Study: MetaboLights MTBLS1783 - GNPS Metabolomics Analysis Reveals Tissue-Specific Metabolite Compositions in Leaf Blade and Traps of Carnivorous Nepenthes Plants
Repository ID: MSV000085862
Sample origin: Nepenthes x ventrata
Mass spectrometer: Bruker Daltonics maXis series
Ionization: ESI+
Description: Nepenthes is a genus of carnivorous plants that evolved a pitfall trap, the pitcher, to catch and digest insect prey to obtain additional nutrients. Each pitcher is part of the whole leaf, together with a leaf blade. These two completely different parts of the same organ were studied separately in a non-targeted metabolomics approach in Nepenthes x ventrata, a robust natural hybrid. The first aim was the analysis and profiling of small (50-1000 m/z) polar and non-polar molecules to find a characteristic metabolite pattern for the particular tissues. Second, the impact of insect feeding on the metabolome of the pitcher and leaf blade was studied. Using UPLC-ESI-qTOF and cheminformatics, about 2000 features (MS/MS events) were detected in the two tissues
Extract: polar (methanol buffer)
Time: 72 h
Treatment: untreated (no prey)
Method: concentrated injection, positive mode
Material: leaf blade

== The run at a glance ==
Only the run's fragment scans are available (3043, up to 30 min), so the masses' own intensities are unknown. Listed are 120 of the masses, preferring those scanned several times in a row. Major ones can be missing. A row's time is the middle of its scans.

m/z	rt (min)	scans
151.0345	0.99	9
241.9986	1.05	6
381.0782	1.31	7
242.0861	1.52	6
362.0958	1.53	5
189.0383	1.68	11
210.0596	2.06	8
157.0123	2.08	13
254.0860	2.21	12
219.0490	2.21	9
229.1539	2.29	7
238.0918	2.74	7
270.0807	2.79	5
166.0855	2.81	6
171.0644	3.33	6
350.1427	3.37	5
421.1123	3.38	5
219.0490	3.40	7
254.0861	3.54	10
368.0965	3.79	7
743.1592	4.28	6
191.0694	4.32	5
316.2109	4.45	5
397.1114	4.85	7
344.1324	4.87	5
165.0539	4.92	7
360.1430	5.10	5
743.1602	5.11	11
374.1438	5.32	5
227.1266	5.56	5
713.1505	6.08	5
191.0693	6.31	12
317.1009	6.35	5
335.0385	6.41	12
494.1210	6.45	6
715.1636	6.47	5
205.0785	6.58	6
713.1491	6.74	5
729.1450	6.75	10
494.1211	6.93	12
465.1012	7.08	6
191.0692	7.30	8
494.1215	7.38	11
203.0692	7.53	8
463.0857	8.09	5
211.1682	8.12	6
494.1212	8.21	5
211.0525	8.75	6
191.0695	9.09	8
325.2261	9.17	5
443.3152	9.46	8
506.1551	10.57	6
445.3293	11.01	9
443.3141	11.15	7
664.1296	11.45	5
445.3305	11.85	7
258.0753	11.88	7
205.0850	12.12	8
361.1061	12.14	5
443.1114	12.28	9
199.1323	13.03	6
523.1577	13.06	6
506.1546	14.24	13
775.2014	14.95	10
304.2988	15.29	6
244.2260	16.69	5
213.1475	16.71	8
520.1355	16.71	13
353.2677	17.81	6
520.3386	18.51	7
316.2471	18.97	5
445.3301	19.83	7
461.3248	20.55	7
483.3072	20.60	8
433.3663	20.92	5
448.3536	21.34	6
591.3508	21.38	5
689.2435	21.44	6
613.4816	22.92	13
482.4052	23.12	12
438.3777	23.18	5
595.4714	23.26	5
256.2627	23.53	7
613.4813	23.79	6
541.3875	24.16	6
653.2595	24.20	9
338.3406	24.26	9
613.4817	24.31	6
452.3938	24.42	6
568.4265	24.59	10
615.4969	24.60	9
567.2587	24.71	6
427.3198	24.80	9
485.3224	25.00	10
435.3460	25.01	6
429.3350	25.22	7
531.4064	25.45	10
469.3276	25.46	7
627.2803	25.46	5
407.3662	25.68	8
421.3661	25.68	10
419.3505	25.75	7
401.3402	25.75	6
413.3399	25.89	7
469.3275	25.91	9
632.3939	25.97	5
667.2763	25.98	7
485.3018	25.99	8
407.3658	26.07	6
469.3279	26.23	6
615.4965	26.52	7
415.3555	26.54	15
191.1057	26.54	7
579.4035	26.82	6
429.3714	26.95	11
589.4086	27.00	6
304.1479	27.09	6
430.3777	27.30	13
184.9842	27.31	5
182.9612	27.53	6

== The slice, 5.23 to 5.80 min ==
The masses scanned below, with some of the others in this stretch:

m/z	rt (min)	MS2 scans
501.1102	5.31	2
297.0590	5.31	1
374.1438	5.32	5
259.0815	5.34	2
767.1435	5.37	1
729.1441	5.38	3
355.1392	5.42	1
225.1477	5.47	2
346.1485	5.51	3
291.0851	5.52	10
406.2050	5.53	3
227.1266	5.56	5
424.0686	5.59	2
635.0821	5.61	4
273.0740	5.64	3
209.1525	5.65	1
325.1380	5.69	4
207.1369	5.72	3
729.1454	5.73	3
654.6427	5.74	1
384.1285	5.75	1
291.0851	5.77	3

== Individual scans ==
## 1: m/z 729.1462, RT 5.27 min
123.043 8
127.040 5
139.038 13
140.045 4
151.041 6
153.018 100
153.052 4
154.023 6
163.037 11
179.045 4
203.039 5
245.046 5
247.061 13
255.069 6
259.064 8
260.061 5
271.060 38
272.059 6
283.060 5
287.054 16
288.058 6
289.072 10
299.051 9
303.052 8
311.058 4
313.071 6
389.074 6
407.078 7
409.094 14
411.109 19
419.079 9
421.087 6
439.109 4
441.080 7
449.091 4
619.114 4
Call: Likely formula C37H28O16 ([M+H]+, ion C37H29O16+). (p = 0.77).
Peaks:
  441.080: C22H17O10+
  287.054: C15H11O6+
  283.060: C16H11O5+
  271.060: C15H11O5+
  153.018: C7H5O4+
  139.038: C7H7O3+
  123.043: C7H7O2+

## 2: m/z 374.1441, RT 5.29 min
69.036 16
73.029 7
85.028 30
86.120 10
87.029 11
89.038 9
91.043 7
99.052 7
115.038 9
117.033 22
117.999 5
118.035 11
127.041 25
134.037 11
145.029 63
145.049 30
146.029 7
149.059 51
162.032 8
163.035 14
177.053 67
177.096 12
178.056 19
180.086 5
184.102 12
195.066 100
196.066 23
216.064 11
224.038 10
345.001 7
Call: Ion formula C16H24NO9+; adduct and structure open. A better scan would help confirm this. (p = 0.91).
Peaks:
  195.066: C13H9NO+•
  180.086: C6H14NO5+
  149.059: C9H9O2+
  145.049: C6H9O4+
  145.029: C9H5O2+
  117.033: C8H5O+
  115.038: C5H7O3+
  89.038: C7H5+
  85.028: C4H5O2+
  73.029: C3H5O2+

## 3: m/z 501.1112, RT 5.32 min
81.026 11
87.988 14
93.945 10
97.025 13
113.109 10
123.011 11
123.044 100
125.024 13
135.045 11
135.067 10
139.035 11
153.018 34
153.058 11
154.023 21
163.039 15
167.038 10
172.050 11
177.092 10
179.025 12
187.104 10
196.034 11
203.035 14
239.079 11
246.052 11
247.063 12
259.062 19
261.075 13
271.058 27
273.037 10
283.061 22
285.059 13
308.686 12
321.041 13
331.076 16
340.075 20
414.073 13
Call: Low-mass fragments fit 123.044 C7H7O2+.

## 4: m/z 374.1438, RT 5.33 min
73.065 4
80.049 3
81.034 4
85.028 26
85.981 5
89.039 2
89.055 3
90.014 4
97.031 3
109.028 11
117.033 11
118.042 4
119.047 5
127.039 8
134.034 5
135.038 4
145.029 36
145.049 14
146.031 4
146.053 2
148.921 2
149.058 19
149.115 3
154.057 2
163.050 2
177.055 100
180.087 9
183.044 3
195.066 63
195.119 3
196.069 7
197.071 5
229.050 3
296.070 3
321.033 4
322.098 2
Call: Tentatively COc1cc(C=CC(=O)O)ccc1OC1OC(CO)C(O)C(O)C1O or a related isomer (C16H20O9, [M+NH4]+). (p = 0.52).
Candidates for C16H20O9 [M+NH4]+, with the chance of each:
  COc1cc(C=CC(=O)O)ccc1OC1OC(CO)C(O)C(O)C1O: 0.40
  Feruloyl Hexoside, COc1cc(C=CC(=O)OC2OC(CO)C(O)C(O)C2O)ccc1O: 0.12
  other: 0.48
Peaks:
  177.055: C10H9O3+
  149.058: C9H9O2+
  145.049: C6H9O4+
  145.029: C9H5O2+
  117.033: C8H5O+
  109.028: C6H5O2+
  85.028: C4H5O2+
  73.065: C4H9O+

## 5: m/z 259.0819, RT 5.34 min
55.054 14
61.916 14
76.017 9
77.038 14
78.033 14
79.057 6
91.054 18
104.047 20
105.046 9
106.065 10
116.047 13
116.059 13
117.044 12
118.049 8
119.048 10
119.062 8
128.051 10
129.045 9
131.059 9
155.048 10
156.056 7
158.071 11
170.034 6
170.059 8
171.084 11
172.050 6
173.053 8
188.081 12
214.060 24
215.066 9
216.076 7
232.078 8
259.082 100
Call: Losses from the precursor: HNCO to 216.076, CH3NO to 214.060. Low-mass fragments fit 158.071 C9H8N3+, 131.059 C8H7N2+, 118.049 C4H8NO3+, 117.044 C7H5N2+, 106.065 C7H8N+, 91.054 C7H7+, 77.038 C6H5+, 55.054 C4H7+.

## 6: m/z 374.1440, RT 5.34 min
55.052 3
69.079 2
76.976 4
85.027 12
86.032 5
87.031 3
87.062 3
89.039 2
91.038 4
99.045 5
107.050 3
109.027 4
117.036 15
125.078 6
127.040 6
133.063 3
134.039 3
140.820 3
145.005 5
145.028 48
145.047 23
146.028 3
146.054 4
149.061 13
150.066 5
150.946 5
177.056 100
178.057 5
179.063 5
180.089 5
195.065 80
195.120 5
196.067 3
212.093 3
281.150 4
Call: Ion formula C16H24NO9+; adduct and structure open. A better scan would help confirm this.

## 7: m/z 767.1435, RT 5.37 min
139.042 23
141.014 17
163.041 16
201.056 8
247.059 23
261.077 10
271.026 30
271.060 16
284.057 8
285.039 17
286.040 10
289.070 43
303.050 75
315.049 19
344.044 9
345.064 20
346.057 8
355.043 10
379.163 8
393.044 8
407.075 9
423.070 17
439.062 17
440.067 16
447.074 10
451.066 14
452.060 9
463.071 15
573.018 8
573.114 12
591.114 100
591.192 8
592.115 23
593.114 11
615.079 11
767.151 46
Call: Best ion formula, uncertain: C36H31O19+. (p = 0.68).
Peaks:
  767.151: C36H31O19+ (precursor)
  615.079: C24H23O19+
  593.114: C26H25O16+
  591.114: C30H23O13+
  573.114: C34H21O9+
  463.071: C17H19O15+
  447.074: C17H19O14+
  423.070: C22H15O9+
  407.075: C22H15O8+
  393.044: C17H13O11+
  355.043: C18H11O8+
  345.064: C10H17O13+
  315.049: C16H11O7+
  303.050: C15H11O7+
  289.070: C15H13O6+
  285.039: C15H9O6+
  271.060: C15H11O5+
  247.059: C13H11O5+

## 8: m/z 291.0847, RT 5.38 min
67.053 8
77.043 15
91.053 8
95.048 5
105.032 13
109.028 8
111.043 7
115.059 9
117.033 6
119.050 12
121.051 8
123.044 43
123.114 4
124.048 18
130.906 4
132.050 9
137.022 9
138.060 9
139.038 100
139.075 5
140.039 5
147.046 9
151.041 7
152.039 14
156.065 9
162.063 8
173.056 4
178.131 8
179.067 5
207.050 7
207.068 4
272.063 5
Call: Likely formula C15H14O6 ([M+H]+, ion C15H15O6+). (p = 0.90).
Candidates for C15H14O6 [M+H]+, with the chance of each:
  epicatechin, Oc1cc(O)c2c(c1)OC(c1ccc(O)c(O)c1)C(O)C2: 0.26
  3`,4,4`,5,7-Pentahydroxyflavan, Oc1cc(O)c2c(c1)OC(c1ccc(O)c(O)c1)CC2O: 0.04
  other: 0.70
Peaks:
  139.075: C8H11O2+
  139.038: C7H7O3+
  137.022: C7H5O3+
  123.044: C7H7O2+
  117.033: C8H5O+
  111.043: C6H7O2+
  109.028: C6H5O2+
  95.048: C6H7O+
  91.053: C7H7+
  67.053: C5H7+

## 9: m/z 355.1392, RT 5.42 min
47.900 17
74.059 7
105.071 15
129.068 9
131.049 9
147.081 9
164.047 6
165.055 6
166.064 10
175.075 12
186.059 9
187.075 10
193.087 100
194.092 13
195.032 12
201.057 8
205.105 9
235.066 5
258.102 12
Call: Losses from the precursor: C6H10O5 to 193.087. Low-mass fragments fit 74.059 C3H8NO+.

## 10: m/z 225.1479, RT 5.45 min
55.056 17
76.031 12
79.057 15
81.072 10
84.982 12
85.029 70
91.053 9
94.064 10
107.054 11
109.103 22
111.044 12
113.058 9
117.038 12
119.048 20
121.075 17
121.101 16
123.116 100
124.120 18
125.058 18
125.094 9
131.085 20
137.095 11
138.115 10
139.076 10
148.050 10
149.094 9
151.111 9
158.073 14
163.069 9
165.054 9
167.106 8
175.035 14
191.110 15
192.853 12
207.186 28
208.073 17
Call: Likely formula C13H20O3 ([M+H]+, ion C13H21O3+).

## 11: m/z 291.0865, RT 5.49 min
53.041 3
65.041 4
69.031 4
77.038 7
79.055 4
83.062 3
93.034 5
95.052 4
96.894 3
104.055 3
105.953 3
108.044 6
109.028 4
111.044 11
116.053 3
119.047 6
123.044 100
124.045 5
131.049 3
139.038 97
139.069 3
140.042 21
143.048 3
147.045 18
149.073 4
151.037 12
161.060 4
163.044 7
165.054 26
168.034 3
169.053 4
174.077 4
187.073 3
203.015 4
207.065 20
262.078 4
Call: Tentatively epicatechin, Oc1cc(O)c2c(c1)OC(c1ccc(O)c(O)c1)C(O)C2 or a related isomer (C15H14O6, [M+H]+). A better scan would help confirm this. (p = 0.54).
Candidates for C15H14O6 [M+H]+, with the chance of each:
  epicatechin, Oc1cc(O)c2c(c1)OC(c1ccc(O)c(O)c1)C(O)C2: 0.32
  other: 0.68
Peaks:
  165.054: C9H9O3+
  139.038: C7H7O3+
  123.044: C7H7O2+
  111.044: C6H7O2+
  109.028: C6H5O2+
  93.034: C6H5O+
  77.038: C6H5+

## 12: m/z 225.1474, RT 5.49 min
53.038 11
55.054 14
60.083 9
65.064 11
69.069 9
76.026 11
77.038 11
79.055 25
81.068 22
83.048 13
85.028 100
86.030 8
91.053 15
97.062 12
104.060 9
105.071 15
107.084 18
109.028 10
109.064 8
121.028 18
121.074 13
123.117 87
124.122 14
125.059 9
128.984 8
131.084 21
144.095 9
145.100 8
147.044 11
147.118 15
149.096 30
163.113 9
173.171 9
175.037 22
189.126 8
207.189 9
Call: Ion formula C13H21O3+; adduct and structure open.

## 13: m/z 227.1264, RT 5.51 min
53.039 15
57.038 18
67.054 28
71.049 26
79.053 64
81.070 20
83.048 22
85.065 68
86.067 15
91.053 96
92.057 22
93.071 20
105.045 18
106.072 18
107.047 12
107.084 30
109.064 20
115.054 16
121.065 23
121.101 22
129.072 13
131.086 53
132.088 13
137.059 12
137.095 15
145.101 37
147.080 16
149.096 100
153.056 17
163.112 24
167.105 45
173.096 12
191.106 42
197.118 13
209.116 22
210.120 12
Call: Ion formula C12H19O4+; adduct and structure open. (p = 1.00).
Peaks:
  209.116: C12H17O3+ (H2O lost)
  191.106: C12H15O2+ (2 H2O lost)
  173.096: C12H13O+ (3 H2O lost)
  167.105: C10H15O2+ (C2H4O2 lost)
  149.096: C10H13O+ (C2H6O3 lost)
  147.080: C10H11O+
  145.101: C11H13+
  137.095: C9H13O+ (C3H6O3 lost)
  137.059: C8H9O2+ (C4H10O2 lost)
  121.101: C9H13+
  115.054: C9H7+
  109.064: C7H9O+
  91.053: C7H7+
  85.065: C5H9O+
  83.048: C5H7O+
  81.070: C6H9+
  79.053: C6H7+
  71.049: C4H7O+
  67.054: C5H7+
  53.039: C4H5+

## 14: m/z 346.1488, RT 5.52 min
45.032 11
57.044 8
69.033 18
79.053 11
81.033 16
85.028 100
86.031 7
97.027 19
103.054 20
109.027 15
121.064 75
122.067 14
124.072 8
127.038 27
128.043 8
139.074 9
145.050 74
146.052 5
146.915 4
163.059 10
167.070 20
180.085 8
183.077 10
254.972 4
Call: Likely formula C15H20O8 ([M+NH4]+, ion C15H24NO8+). A better scan would help confirm this. (p = 0.75).
Peaks:
  180.085: C6H14NO5+
  167.070: C9H11O3+
  163.059: C6H11O5+
  139.074: C8H11O2+
  127.038: C6H7O3+
  121.064: C8H9O+
  109.027: C6H5O2+
  103.054: C8H7+
  97.027: C5H5O2+
  85.028: C4H5O2+
  81.033: C5H5O+
  69.033: C4H5O+
  45.032: C2H5O+

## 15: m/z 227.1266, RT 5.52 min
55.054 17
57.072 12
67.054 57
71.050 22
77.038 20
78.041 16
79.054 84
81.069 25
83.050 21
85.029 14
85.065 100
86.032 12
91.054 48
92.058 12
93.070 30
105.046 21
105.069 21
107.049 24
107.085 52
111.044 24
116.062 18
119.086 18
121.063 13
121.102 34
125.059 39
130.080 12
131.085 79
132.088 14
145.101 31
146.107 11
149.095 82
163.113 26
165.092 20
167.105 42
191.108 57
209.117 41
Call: Likely 12-hydroxyjasmonic acid, O=C(O)CC1CCC(=O)C1CC=CCCO (C12H18O4, [M+H]+). (p = 0.84).
Candidates for C12H18O4 [M+H]+, with the chance of each:
  12-hydroxyjasmonic acid, O=C(O)CC1CCC(=O)C1CC=CCCO: 0.84
  5-[2-(5-acetyloxolan-2-yl)ethyl]oxolan-2-one, CC(=O)C1CCC(CCC2CCC(=O)O2)O1: 0.03
  other: 0.13
Peaks:
  209.117: C12H17O3+ (H2O lost)
  167.105: C10H15O2+ (*C1CCC(=O)C1CC=CCCO)
  149.095: C10H13O+ (C2H6O3 lost)
  146.107: C11H14+•
  145.101: C11H13+
  131.085: C10H11+
  125.059: C7H9O2+
  121.063: C8H9O+
  116.062: C9H8+•
  111.044: C6H7O2+
  107.085: C8H11+
  107.049: C7H7O+
  105.069: C8H9+
  93.070: C7H9+
  91.054: C7H7+
  85.065: C5H9O+ (*CC=CCCO)
  83.050: C5H7O+
  81.069: C6H9+
  79.054: C6H7+
  77.038: C6H5+
  71.050: C4H7O+ (*C=CCCO)
  67.054: C5H7+
  55.054: C4H7+

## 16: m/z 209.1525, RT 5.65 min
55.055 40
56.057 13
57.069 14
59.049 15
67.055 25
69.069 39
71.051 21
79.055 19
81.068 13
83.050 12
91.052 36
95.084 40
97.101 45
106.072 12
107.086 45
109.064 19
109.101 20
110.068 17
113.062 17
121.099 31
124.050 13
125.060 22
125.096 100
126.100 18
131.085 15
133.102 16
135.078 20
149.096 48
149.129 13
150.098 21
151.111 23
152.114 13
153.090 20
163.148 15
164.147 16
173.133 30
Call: Ion formula C13H21O2+; adduct and structure open. (p = 1.00).
Peaks:
  173.133: C13H17+ (2 H2O lost)
  163.148: C12H19+ (CH2O2 lost)
  153.090: C9H13O2+ (C4H8 lost)
  151.111: C10H15O+ (C3H6O lost)
  149.096: C10H13O+ (C3H8O lost)
  131.085: C10H11+
  125.096: C8H13O+ (C5H8O lost)
  125.060: C7H9O2+ (C6H12 lost)
  109.101: C8H13+
  109.064: C7H9O+
  107.086: C8H11+
  97.101: C7H13+
  95.084: C7H11+
  83.050: C5H7O+
  69.069: C5H9+
  67.055: C5H7+
  59.049: C3H7O+
  57.069: C4H9+
  55.055: C4H7+

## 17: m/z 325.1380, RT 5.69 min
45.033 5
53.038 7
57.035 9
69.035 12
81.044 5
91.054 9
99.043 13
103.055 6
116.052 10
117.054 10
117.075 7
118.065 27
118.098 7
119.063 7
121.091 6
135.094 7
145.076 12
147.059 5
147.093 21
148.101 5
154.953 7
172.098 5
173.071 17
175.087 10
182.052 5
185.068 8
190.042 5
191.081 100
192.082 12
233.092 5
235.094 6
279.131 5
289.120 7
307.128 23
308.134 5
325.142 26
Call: Likely formula C15H20N2O6 ([M+H]+, ion C15H21N2O6+). (p = 0.92).
Candidates for C15H20N2O6 [M+H]+, with the chance of each:
  Quinoxalinedione + 2Methyl +, Cc1cc2[nH]c(=O)c(=O)n(CC(O)C(O)C(O)CO)c2cc1C: 0.43
  Cc1cc2[nH]c(=O)c(=O)n(C(O)C(O)C(O)CCO)c2cc1C (in silico): 0.07
  other: 0.50
Peaks:
  325.142: C15H21N2O6+ (precursor)
  307.128: C15H19N2O5+ (H2O lost)
  233.092: C12H13N2O3+ (C3H8O3 lost)
  191.081: C10H11N2O2+
  173.071: C10H9N2O+
  145.076: C9H9N2+
  118.065: C8H8N+
  117.054: C5H9O3+
  99.043: C5H7O2+
  91.054: C7H7+
  81.044: C4H5N2+
  53.038: C4H5+
  45.033: C2H5O+

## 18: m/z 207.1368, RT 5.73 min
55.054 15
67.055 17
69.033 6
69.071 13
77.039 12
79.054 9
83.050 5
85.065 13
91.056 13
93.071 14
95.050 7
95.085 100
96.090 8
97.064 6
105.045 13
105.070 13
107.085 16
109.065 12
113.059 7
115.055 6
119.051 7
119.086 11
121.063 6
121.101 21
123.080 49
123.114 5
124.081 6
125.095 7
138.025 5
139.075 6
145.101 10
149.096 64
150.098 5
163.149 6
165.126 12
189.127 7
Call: Ion formula C13H19O2+; adduct and structure open. (p = 1.00).
Candidates for C13H18O2 [M+H]+, with the chance of each:
  4-Oxo-b-ionone, CC(=O)C=CC1=C(C)C(=O)CCC1(C)C: 0.08
  3,5,5-trimethyl-4-[(E)-3-oxobut-1-enyl]cyclohex-2-en-1-one, CC(=O)C=CC1C(C)=CC(=O)CC1(C)C: 0.05
  other: 0.87
Peaks:
  189.127: C13H17O+ (H2O lost)
  149.096: C10H13O+ (C3H6O lost)
  145.101: C11H13+ (C2H6O2 lost)
  139.075: C8H11O2+ (C5H8 lost)
  125.095: C8H13O+ (C5H6O lost)
  123.080: C8H11O+ (C5H8O lost)
  121.101: C9H13+ (C4H6O2 lost)
  113.059: C6H9O2+ (C7H10 lost)
  109.065: C7H9O+ (C6H10O lost)
  107.085: C8H11+
  105.070: C8H9+
  97.064: C6H9O+
  95.085: C7H11+
  95.050: C6H7O+
  85.065: C5H9O+
  83.050: C5H7O+
  79.054: C6H7+
  69.071: C5H9+
  69.033: C4H5O+
  55.054: C4H7+

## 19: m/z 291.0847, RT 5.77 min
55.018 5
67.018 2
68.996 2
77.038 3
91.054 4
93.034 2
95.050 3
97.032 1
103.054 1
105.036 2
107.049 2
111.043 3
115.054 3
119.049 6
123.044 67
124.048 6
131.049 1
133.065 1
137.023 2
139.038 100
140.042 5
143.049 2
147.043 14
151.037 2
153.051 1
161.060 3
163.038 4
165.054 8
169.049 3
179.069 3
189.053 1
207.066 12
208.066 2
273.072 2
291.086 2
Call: [M+H]+, C15H14O6, Oc1cc(O)c2c(c1)OC(c1ccc(O)c(O)c1)C(O)C2, epicatechin [level 2] Alternative with the same formula: 3`,4,4`,5,7-Pentahydroxyflavan (Oc1cc(O)c2c(c1)OC(c1ccc(O)c(O)c1)CC2O).
Peaks:
  291.086: C15H15O6+ (precursor)
  179.069: C10H11O3+
  169.049: C8H9O4+
  165.054: C9H9O3+
  163.038: C9H7O3+
  161.060: C10H9O2+
  147.043: C9H7O2+
  143.049: C10H7O+
  139.038: C7H7O3+
  137.023: C7H5O3+
  133.065: C9H9O+
  123.044: C7H7O2+
  119.049: C8H7O+
  115.054: C9H7+
  111.043: C6H7O2+
  107.049: C7H7O+
  93.034: C6H5O+
  91.054: C7H7+
  68.996: C3HO2+
  55.018: C3H3O+

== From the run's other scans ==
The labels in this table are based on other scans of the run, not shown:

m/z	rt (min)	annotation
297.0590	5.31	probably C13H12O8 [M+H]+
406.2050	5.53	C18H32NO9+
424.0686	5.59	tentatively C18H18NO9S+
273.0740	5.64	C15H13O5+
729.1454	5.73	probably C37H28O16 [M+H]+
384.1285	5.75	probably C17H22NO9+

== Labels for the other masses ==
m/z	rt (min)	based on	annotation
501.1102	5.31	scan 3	unknown
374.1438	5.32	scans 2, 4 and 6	tentatively COc1cc(C=CC(=O)O)ccc1OC1OC(CO)C(O)C(O)C1O or an isomer, C16H20O9 [M+NH4]+
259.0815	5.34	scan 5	unknown
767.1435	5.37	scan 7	tentatively C36H31O19+
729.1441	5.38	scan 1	probably C37H28O16 [M+H]+
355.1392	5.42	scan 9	unknown
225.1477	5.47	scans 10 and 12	probably C13H20O3 [M+H]+
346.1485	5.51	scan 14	probably C15H20O8 [M+NH4]+
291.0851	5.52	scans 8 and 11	tentatively epicatechin or an isomer, C15H14O6 [M+H]+
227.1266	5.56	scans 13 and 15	likely 12-hydroxyjasmonic acid, C12H18O4 [M+H]+
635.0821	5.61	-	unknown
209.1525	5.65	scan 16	C13H21O2+
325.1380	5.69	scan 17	probably C15H20N2O6 [M+H]+
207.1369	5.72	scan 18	C13H19O2+
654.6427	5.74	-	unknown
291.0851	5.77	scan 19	putatively epicatechin or an isomer, C15H14O6 [M+H]+